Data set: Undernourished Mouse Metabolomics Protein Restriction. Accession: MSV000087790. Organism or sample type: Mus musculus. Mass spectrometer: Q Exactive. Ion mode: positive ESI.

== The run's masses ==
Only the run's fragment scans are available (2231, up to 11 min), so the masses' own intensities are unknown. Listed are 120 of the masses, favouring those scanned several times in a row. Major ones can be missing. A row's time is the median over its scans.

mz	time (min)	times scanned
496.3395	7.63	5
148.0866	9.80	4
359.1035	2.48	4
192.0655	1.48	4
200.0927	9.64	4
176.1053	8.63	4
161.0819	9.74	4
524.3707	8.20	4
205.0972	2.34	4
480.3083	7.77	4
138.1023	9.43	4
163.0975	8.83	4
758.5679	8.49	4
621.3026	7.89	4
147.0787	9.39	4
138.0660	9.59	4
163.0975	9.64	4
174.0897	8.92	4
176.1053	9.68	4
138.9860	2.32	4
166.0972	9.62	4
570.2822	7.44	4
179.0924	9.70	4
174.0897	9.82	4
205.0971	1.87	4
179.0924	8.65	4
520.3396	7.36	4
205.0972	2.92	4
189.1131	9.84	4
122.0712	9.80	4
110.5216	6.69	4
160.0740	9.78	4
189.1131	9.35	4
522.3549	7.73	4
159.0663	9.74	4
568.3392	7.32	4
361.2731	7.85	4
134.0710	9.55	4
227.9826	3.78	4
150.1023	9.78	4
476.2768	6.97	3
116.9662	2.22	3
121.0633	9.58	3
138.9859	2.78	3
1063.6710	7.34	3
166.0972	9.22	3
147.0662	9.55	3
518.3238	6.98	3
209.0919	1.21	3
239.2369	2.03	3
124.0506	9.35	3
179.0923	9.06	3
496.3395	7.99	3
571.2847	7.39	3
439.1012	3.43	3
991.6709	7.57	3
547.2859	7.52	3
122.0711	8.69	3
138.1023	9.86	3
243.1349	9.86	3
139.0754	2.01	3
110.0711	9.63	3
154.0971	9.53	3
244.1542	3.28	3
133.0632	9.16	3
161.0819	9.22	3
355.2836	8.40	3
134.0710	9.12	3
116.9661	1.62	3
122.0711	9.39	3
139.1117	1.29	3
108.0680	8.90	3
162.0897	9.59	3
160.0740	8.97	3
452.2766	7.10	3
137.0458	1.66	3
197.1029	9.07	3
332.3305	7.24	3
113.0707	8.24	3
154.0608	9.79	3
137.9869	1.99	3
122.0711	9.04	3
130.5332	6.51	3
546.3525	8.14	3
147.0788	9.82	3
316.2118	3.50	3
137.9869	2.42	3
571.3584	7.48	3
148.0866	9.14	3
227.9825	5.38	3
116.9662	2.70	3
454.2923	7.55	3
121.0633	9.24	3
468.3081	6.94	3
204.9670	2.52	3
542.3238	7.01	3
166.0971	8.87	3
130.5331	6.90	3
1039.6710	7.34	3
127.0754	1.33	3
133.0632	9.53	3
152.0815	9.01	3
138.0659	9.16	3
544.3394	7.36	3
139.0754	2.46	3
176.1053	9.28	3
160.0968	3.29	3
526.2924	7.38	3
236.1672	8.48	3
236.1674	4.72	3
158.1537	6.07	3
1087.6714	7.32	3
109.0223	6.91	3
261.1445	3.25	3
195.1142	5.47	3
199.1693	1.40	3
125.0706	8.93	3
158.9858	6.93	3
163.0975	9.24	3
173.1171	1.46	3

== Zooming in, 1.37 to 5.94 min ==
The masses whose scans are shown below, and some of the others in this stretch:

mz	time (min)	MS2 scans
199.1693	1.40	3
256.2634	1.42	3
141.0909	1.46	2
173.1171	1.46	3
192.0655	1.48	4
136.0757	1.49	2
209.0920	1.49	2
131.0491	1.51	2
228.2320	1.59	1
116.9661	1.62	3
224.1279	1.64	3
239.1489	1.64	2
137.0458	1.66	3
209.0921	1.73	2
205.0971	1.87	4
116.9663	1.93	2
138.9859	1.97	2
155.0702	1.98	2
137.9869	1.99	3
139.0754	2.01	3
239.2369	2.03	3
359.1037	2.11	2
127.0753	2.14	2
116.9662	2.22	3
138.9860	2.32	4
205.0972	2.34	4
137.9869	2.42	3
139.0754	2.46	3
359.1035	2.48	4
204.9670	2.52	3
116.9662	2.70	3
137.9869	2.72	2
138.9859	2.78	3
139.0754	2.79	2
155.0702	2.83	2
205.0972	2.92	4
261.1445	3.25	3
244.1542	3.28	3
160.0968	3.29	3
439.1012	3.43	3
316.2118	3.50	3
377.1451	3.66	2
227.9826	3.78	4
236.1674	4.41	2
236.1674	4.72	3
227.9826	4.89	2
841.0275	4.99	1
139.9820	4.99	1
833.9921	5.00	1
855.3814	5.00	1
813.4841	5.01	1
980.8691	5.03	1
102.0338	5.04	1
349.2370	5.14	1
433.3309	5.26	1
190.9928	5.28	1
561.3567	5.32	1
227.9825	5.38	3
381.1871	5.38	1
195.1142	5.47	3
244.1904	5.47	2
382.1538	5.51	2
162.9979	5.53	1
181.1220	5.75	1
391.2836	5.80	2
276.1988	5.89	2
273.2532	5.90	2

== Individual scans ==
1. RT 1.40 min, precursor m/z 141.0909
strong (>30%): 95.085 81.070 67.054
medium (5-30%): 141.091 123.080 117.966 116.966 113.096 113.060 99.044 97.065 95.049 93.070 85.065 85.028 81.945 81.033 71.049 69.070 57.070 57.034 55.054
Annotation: Likely formula C8H12O2 ([M+H]+, ion C8H13O2+).
Ranked candidates for C8H14O3 [M+H-H2O]+:
- 0.10 2-Oxooctanoic acid, CCCCCCC(=O)C(=O)O
- 0.04 4-keto-n-caprylic acid, CCCCC(=O)CCC(=O)O
- 0.86 other
Peaks:
- 141.091 = C8H13O2+ precursor
- 123.080 = C8H11O+ (loss of H2O)
- 113.096 = C7H13O+ (loss of CO)
- 113.060 = C6H9O2+ (loss of C2H4)
- 99.044 = C5H7O2+ (loss of C3H6)
- 97.065 = C6H9O+ (loss of C2H4O)
- 95.085 = C7H11+ (loss of CH2O2)
- 95.049 = C6H7O+ (loss of C2H6O)
- 93.070 = C7H9+ (loss of CH4O2)
- 85.065 = C5H9O+ (loss of C3H4O)
- 85.028 = C4H5O2+ (loss of C4H8)
- 81.070 = C6H9+ (loss of C2H4O2)
- 81.033 = C5H5O+ (loss of C3H8O)
- 71.049 = C4H7O+ (loss of C4H6O)
- 69.070 = C5H9+ (loss of C3H4O2)
- 67.054 = C5H7+ (loss of C3H6O2)
- 57.070 = C4H9+ (loss of C4H4O2)
- 57.034 = C3H5O+ (loss of C5H8O)
- 55.054 = C4H7+ (loss of C4H6O2)

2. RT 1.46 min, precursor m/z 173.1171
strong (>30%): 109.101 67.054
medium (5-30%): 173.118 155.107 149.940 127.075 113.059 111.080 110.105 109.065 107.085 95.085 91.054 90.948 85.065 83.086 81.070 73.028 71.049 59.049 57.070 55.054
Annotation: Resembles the [M+H]+ spectrum of FA 9:2 (m/z 155.1067); the precursor differs by +H2O. That gives C9H17O3+. Treat the relationship as a lead only.
Peaks:
- 173.118 = C9H17O3+ precursor
- 127.075 = C7H11O2+ (loss of C2H6O)
- 113.059 = C6H9O2+ (loss of C3H8O)
- 111.080 = C7H11O+ (loss of C2H6O2)
- 109.101 = C8H13+ (loss of CH2O2 + H2O)
- 109.065 = C7H9O+
- 107.085 = C8H11+
- 95.085 = C7H11+ (loss of C2H6O3)
- 91.054 = C7H7+
- 85.065 = C5H9O+ (loss of C4H8O2)
- 83.086 = C6H11+ (loss of C3H6O3)
- 81.070 = C6H9+ (loss of C3H8O3)
- 71.049 = C4H7O+
- 67.054 = C5H7+
- 59.049 = C3H7O+
- 57.070 = C4H9+
- 55.054 = C4H7+

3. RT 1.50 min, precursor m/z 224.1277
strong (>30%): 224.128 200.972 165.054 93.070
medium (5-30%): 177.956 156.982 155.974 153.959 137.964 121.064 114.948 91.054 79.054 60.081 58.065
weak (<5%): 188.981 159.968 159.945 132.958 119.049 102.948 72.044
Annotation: Ion formula C12H18NO3+; adduct and structure open.
Peaks:
- 224.128 = C12H18NO3+ precursor
- 165.054 = C9H9O3+ (loss of C3H9N)
- 121.064 = C8H9O+
- 119.049 = C8H7O+
- 93.070 = C7H9+
- 91.054 = C7H7+
- 79.054 = C6H7+
- 72.044 = C3H6NO+
- 60.081 = C3H10N+
- 58.065 = C3H8N+

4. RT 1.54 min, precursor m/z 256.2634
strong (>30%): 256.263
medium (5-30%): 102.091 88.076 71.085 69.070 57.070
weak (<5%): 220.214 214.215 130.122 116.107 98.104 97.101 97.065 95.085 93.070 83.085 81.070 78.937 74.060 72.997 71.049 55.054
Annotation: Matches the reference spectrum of Palmitamide. Formula C16H33NO, ion [M+H]+, structure CCCCCCCCCCCCCCCC(N)=O. In shorthand, FA 16:0 amide. The spectrum does not place double bonds or branches.
Peaks:
- 256.263 = C16H34NO+ precursor
- 130.122 = C7H16NO+
- 116.107 = C6H14NO+
- 102.091 = C5H12NO+
- 97.101 = C7H13+
- 97.065 = C6H9O+
- 95.085 = C7H11+
- 88.076 = C4H10NO+
- 83.085 = C6H11+
- 81.070 = C6H9+
- 74.060 = C3H8NO+
- 71.085 = C5H11+
- 71.049 = C4H7O+
- 69.070 = C5H9+
- 57.070 = C4H9+
- 55.054 = C4H7+

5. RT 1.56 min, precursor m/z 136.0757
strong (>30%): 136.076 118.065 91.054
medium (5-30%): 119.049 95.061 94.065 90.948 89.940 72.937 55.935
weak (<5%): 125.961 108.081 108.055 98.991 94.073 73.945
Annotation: Ion formula C8H10NO+; adduct and structure open. Class: Benzene and substituted derivatives. Possibly formed in the source.
Peaks:
- 136.076 = C8H10NO+ precursor
- 119.049 = C8H7O+ (loss of NH3)
- 118.065 = C8H8N+ (loss of H2O)
- 108.081 = C7H10N+ (loss of CO)
- 94.065 = C6H8N+ (loss of C2H2O)
- 91.054 = C7H7+ (loss of CH3NO)

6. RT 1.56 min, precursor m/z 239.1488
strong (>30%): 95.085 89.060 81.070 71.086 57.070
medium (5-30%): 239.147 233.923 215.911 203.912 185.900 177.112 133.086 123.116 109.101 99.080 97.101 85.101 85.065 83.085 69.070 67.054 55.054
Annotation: Ion formula C10H23O6+; adduct and structure open.
Peaks:
- 239.147 = C10H23O6+ precursor
- 177.112 = C8H17O4+ (loss of C2H6O2)
- 133.086 = C6H13O3+
- 123.116 = C9H15+
- 109.101 = C8H13+
- 99.080 = C6H11O+
- 97.101 = C7H13+
- 95.085 = C7H11+
- 89.060 = C4H9O2+
- 85.101 = C6H13+
- 85.065 = C5H9O+
- 83.085 = C6H11+
- 81.070 = C6H9+
- 71.086 = C5H11+
- 69.070 = C5H9+
- 67.054 = C5H7+
- 57.070 = C4H9+
- 55.054 = C4H7+

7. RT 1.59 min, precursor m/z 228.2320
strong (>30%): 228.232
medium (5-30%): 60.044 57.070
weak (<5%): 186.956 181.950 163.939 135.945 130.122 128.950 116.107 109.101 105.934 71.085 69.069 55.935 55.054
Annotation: Likely formula C14H29NO ([M+H]+, ion C14H30NO+).
Ranked candidates for C14H29NO [M+H]+:
- 0.48 N-dodecylacetamide, CCCCCCCCCCCCNC(C)=O
- 0.52 other
Peaks:
- 228.232 = C14H30NO+ precursor
- 130.122 = C7H16NO+ (loss of C7H14)
- 116.107 = C6H14NO+
- 109.101 = C8H13+
- 71.085 = C5H11+
- 69.069 = C5H9+
- 60.044 = C2H6NO+
- 57.070 = C4H9+
- 55.054 = C4H7+

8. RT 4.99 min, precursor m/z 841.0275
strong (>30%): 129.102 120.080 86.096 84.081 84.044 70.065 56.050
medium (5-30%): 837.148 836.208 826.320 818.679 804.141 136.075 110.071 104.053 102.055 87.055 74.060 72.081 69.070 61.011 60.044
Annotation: Low-mass fragments fit 136.075 C8H10NO+, 129.102 C6H13N2O+, 120.080 C8H10N+, 110.071 C5H8N3+, 102.055 C4H8NO2+, 87.055 C3H7N2O+, 86.096 C5H12N+, 84.081 C5H10N+, 84.044 C4H6NO+, 74.060 C3H8NO+, 72.081 C4H10N+, 70.065 C4H8N+, 69.070 C5H9+, 60.044 C2H6NO+, 56.050 C3H6N+. Possible markers: 120.080 (phenylalanine immonium), 86.096 (leucine or isoleucine immonium), 84.081 (lysine or pipecolate immonium).

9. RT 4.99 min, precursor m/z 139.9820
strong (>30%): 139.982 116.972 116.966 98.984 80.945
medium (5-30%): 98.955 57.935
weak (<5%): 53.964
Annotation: Reads as inorganic or metal-containing ion.

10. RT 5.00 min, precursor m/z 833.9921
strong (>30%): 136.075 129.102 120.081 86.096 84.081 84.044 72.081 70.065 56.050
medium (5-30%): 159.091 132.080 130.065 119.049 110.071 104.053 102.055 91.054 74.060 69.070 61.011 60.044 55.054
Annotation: Low-mass fragments fit 159.091 C10H11N2+, 136.075 C8H10NO+, 132.080 C9H10N+, 130.065 C9H8N+, 129.102 C6H13N2O+, 120.081 C8H10N+, 110.071 C5H8N3+, 102.055 C4H8NO2+, 91.054 C7H7+, 86.096 C5H12N+, 84.081 C5H10N+, 84.044 C4H6NO+, 74.060 C3H8NO+, 72.081 C4H10N+, 70.065 C4H8N+, 69.070 C5H9+, 60.044 C2H6NO+, 56.050 C3H6N+, 55.054 C4H7+. Possible markers: 159.091 (tryptophan immonium), 136.075 (tyrosine immonium), 130.065 (indole methylene).

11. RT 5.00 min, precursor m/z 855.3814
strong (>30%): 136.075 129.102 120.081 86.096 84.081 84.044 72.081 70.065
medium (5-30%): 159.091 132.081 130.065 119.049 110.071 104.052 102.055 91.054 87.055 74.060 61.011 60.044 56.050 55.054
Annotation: Low-mass fragments fit 159.091 C10H11N2+, 136.075 C8H10NO+, 132.081 C9H10N+, 130.065 C9H8N+, 129.102 C6H13N2O+, 120.081 C8H10N+, 110.071 C5H8N3+, 102.055 C4H8NO2+, 91.054 C7H7+, 87.055 C3H7N2O+, 86.096 C5H12N+, 84.081 C5H10N+, 84.044 C4H6NO+, 74.060 C3H8NO+, 72.081 C4H10N+, 70.065 C4H8N+, 60.044 C2H6NO+, 56.050 C3H6N+, 55.054 C4H7+. Possible markers: 159.091 (tryptophan immonium), 136.075 (tyrosine immonium), 120.081 (phenylalanine immonium).

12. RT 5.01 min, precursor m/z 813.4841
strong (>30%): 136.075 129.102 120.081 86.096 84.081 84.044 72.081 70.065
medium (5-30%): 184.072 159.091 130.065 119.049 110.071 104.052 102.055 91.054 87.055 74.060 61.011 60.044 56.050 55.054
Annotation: Low-mass fragments fit 159.091 C10H11N2+, 136.075 C8H10NO+, 130.065 C9H8N+, 129.102 C6H13N2O+, 120.081 C8H10N+, 110.071 C5H8N3+, 102.055 C4H8NO2+, 91.054 C7H7+, 87.055 C3H7N2O+, 86.096 C5H12N+, 84.081 C5H10N+, 84.044 C4H6NO+, 74.060 C3H8NO+, 72.081 C4H10N+, 70.065 C4H8N+, 60.044 C2H6NO+, 56.050 C3H6N+, 55.054 C4H7+. Possible markers: 159.091 (tryptophan immonium), 136.075 (tyrosine immonium), 120.081 (phenylalanine immonium).

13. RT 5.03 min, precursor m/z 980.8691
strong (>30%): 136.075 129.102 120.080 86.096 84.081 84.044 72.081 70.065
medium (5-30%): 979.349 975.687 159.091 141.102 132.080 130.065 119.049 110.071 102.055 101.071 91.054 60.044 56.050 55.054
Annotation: Low-mass fragments fit 159.091 C10H11N2+, 141.102 C7H13N2O+, 136.075 C8H10NO+, 132.080 C9H10N+, 130.065 C9H8N+, 129.102 C6H13N2O+, 120.080 C8H10N+, 110.071 C5H8N3+, 102.055 C4H8NO2+, 101.071 C4H9N2O+, 91.054 C7H7+, 86.096 C5H12N+, 84.081 C5H10N+, 84.044 C4H6NO+, 72.081 C4H10N+, 70.065 C4H8N+, 60.044 C2H6NO+, 56.050 C3H6N+, 55.054 C4H7+. Possible markers: 159.091 (tryptophan immonium), 136.075 (tyrosine immonium), 120.080 (phenylalanine immonium).

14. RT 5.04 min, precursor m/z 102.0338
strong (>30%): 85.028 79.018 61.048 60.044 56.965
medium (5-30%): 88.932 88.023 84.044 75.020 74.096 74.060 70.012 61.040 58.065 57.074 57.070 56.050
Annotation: Unassigned.

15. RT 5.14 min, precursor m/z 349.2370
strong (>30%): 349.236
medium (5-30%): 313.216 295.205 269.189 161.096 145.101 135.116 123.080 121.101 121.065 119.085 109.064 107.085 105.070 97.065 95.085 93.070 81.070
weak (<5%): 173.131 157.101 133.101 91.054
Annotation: Tentatively 20beta-dihydrocorticosterone, CC12CCC(=O)C=C1CCC1C2C(O)CC2(C)C(C(O)CO)CCC12 (C21H32O4, [M+H]+). Class: Steroids and steroid derivatives.
Ranked candidates for C21H32O4 [M+H]+:
- 0.51 20beta-dihydrocorticosterone, CC12CCC(=O)C=C1CCC1C2C(O)CC2(C)C(C(O)CO)CCC12
- 0.05 CC12CCC3C(CCC4=CC(=O)CC(O)C43C)C1CCC2C(O)CO
- 0.44 other
Peaks:
- 349.236 = C21H33O4+ precursor
- 313.216 = C21H29O2+ (loss of 2 H2O)
- 295.205 = C21H27O+ (loss of 3 H2O)
- 269.189 = C19H25O+
- 173.131 = C13H17+
- 161.096 = C11H13O+
- 157.101 = C12H13+
- 145.101 = C11H13+
- 135.116 = C10H15+
- 133.101 = C10H13+
- 123.080 = C8H11O+
- 121.101 = C9H13+
- 121.065 = C8H9O+
- 119.085 = C9H11+
- 109.064 = C7H9O+
- 107.085 = C8H11+
- 105.070 = C8H9+
- 97.065 = C6H9O+
- 95.085 = C7H11+
- 93.070 = C7H9+
- 91.054 = C7H7+
- 81.070 = C6H9+

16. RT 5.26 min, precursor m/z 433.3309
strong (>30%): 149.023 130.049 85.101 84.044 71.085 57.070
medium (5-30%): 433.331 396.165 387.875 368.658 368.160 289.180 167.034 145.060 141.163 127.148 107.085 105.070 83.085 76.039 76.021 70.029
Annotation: Likely formula C27H44O4 ([M+H]+, ion C27H45O4+). Class: Benzene and substituted derivatives.
Ranked candidates for C27H44O4 [M+H]+:
- 0.14 CC(C)CCCCCCCOC(=O)c1ccccc1C(=O)OCCCCCCC(C)C
- 0.09 2-O-decyl 1-O-nonyl benzene-1,2-dicarboxylate, CCCCCCCCCCOC(=O)c1ccccc1C(=O)OCCCCCCCCC
- 0.77 other
Peaks:
- 433.331 = C27H45O4+ precursor
- 289.180 = C18H25O3+
- 167.034 = C8H7O4+
- 149.023 = C8H5O3+
- 141.163 = C10H21+
- 127.148 = C9H19+
- 107.085 = C8H11+
- 105.070 = C8H9+
- 85.101 = C6H13+
- 83.085 = C6H11+
- 71.085 = C5H11+
- 57.070 = C4H9+

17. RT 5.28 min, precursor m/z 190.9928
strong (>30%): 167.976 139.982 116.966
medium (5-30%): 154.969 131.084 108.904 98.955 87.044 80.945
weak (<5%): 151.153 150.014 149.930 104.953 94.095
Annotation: Reads as inorganic or metal-containing ion.

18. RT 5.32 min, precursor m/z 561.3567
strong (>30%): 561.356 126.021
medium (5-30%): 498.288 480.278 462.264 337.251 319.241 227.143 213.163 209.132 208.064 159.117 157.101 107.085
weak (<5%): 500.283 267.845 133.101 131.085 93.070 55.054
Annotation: Likely formula C28H49NO7S ([M+NH4]+, ion C28H53N2O7S+). Class: Steroids and steroid derivatives.
Ranked candidates for C28H49NO7S [M+NH4]+:
- 0.07 CCOC1CCC2(C)C(C1)CC(O)C1C2CC(O)C2(C)C(C(C)CCC(=O)NCCS(=O)(=O)O)CCC12 (in silico)
- 0.06 CCOC1CC2CC(O)CCC2(C)C2CC(O)C3(C)C(C(C)CCC(=O)NCCS(=O)(=O)O)CCC3C12 (in silico)
- 0.87 other
Peaks:
- 561.356 = C28H53N2O7S+ precursor
- 498.288 = C26H44NO6S+
- 480.278 = C26H42NO5S+
- 462.264 = C26H40NO4S+
- 337.251 = C16H37N2O3S+
- 319.241 = C16H35N2O2S+
- 227.143 = C16H19O+
- 213.163 = C16H21+
- 208.064 = C7H14NO4S+
- 159.117 = C12H15+
- 157.101 = C12H13+
- 133.101 = C10H13+
- 131.085 = C10H11+
- 126.021 = C2H8NO3S+
- 107.085 = C8H11+
- 93.070 = C7H9+
- 55.054 = C4H7+

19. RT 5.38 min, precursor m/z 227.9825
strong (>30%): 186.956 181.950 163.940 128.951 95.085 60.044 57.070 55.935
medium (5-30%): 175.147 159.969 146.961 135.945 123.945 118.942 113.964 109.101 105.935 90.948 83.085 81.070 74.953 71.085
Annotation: Reads as inorganic or metal-containing ion.

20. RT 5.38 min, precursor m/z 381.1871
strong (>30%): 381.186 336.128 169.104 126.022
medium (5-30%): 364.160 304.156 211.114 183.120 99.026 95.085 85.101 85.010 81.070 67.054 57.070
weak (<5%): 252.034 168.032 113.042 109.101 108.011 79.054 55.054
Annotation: Ion formula probably C18H30NaO7+. This ion alone may not settle the call. Much of the strong signal is not assigned to this ion.

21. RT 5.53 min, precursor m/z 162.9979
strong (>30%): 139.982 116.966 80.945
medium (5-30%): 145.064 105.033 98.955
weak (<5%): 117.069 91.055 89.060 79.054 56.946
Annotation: Reads as inorganic or metal-containing ion.

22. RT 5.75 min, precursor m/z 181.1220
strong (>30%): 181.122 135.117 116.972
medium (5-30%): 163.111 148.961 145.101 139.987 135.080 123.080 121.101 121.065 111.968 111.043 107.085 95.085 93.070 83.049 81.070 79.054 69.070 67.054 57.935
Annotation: [M+H]+ of C11H16O2, probably Dihydroactinidiolide, CC1(C)CCCC2(C)OC(=O)C=C12.
Ranked candidates for C11H16O2 [M+H]+:
- 0.85 Dihydroactinidiolide, CC1(C)CCCC2(C)OC(=O)C=C12
- 0.15 other
Peaks:
- 181.122 = C11H17O2+ precursor
- 163.111 = C11H15O+ (loss of H2O)
- 145.101 = C11H13+ (loss of 2 H2O)
- 135.117 = C10H15+ (loss of CH2O2)
- 135.080 = C9H11O+ (loss of C2H6O)
- 123.080 = C8H11O+ (loss of C3H6O)
- 121.101 = C9H13+ (loss of C2H4O2)
- 121.065 = C8H9O+ (loss of C3H8O)
- 111.043 = C6H7O2+ (loss of C5H10)
- 107.085 = C8H11+ (loss of C3H6O2)
- 95.085 = C7H11+ (loss of C4H6O2)
- 93.070 = C7H9+ (loss of C4H8O2)
- 83.049 = C5H7O+ (loss of C6H10O)
- 81.070 = C6H9+
- 79.054 = C6H7+
- 69.070 = C5H9+
- 67.054 = C5H7+

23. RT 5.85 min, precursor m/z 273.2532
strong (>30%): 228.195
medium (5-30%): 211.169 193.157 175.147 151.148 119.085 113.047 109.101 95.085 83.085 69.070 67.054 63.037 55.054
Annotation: Ion formula probably C15H33N2O2+. A better scan would help confirm this.
Peaks:
- 228.195 = C13H26NO2+ (loss of C2H7N)
- 119.085 = C9H11+
- 109.101 = C8H13+
- 95.085 = C7H11+
- 83.085 = C6H11+
- 69.070 = C5H9+
- 67.054 = C5H7+
- 55.054 = C4H7+

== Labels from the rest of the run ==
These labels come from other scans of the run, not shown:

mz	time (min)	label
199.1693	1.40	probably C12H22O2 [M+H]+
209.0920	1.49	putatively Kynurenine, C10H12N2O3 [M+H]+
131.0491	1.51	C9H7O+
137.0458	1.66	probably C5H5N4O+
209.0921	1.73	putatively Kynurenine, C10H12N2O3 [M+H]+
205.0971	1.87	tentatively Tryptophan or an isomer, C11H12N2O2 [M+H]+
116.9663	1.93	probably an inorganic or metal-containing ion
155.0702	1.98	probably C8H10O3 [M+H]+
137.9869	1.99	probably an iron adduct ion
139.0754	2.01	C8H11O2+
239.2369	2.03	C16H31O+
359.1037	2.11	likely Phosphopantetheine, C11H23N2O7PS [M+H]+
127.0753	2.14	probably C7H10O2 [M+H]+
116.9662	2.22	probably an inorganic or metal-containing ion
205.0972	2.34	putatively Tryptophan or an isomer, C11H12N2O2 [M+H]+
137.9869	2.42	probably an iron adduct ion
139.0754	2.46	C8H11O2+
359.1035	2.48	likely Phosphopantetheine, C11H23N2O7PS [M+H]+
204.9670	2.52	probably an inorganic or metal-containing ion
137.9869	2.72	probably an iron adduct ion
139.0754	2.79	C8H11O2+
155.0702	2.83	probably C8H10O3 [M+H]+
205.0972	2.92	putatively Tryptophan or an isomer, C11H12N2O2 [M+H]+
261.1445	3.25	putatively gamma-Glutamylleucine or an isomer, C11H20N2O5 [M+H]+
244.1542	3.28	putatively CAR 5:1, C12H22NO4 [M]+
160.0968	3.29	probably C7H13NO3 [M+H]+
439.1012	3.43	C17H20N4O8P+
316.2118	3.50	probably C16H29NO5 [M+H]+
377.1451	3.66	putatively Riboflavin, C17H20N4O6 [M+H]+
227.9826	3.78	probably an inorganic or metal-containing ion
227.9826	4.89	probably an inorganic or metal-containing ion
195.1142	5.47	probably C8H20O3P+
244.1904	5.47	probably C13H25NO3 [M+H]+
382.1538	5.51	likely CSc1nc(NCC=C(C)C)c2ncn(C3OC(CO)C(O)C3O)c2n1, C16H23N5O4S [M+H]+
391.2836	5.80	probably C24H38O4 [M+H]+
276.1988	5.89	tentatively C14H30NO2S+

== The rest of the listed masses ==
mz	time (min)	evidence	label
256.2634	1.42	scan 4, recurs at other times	putatively Palmitamide or an isomer, C16H33NO [M+H]+, usually a lab contaminant (perhaps background, or a peak's tail)
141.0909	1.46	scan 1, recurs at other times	probably C8H12O2 [M+H]+ (perhaps background, or a peak's tail)
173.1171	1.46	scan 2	C9H17O3+
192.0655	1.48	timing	probably [M+H-NH3]+ of the molecule that gives 209.0920 (putatively Kynurenine)
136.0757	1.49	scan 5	C8H10NO+
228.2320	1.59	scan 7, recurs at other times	probably C14H29NO [M+H]+ (perhaps background, or a peak's tail)
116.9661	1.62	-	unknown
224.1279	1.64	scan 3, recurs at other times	C12H18NO3+ (perhaps background, or a peak's tail)
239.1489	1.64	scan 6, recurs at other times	C10H23O6+ (perhaps background, or a peak's tail)
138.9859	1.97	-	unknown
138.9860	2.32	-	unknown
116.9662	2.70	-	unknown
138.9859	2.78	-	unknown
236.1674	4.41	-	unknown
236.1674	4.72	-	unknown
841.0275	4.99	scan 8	unknown
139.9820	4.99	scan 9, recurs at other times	probably an inorganic or metal-containing ion (perhaps background, or a peak's tail)
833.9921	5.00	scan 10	unknown
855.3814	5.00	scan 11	unknown
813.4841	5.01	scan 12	unknown
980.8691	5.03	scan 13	unknown
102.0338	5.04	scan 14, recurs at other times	unknown (perhaps background, or a peak's tail)
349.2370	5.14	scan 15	tentatively 20beta-dihydrocorticosterone, C21H32O4 [M+H]+
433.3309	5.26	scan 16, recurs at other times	probably C27H44O4 [M+H]+ (perhaps background, or a peak's tail)
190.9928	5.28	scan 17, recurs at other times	probably an inorganic or metal-containing ion (perhaps background, or a peak's tail)
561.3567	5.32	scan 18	probably C28H49NO7S [M+NH4]+
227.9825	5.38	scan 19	probably an inorganic or metal-containing ion
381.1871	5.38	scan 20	tentatively C18H30NaO7+ (the spectrum may be mixed)
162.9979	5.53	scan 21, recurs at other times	probably an inorganic or metal-containing ion (perhaps background, or a peak's tail)
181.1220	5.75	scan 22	likely Dihydroactinidiolide, C11H16O2 [M+H]+
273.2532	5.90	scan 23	tentatively C15H33N2O2+

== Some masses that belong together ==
- At 1.49 min, 2 masses probably come from one molecule, putatively Kynurenine (C10H12N2O3): 209.0920 [M+H]+ and 192.0655 [M+H-NH3]+.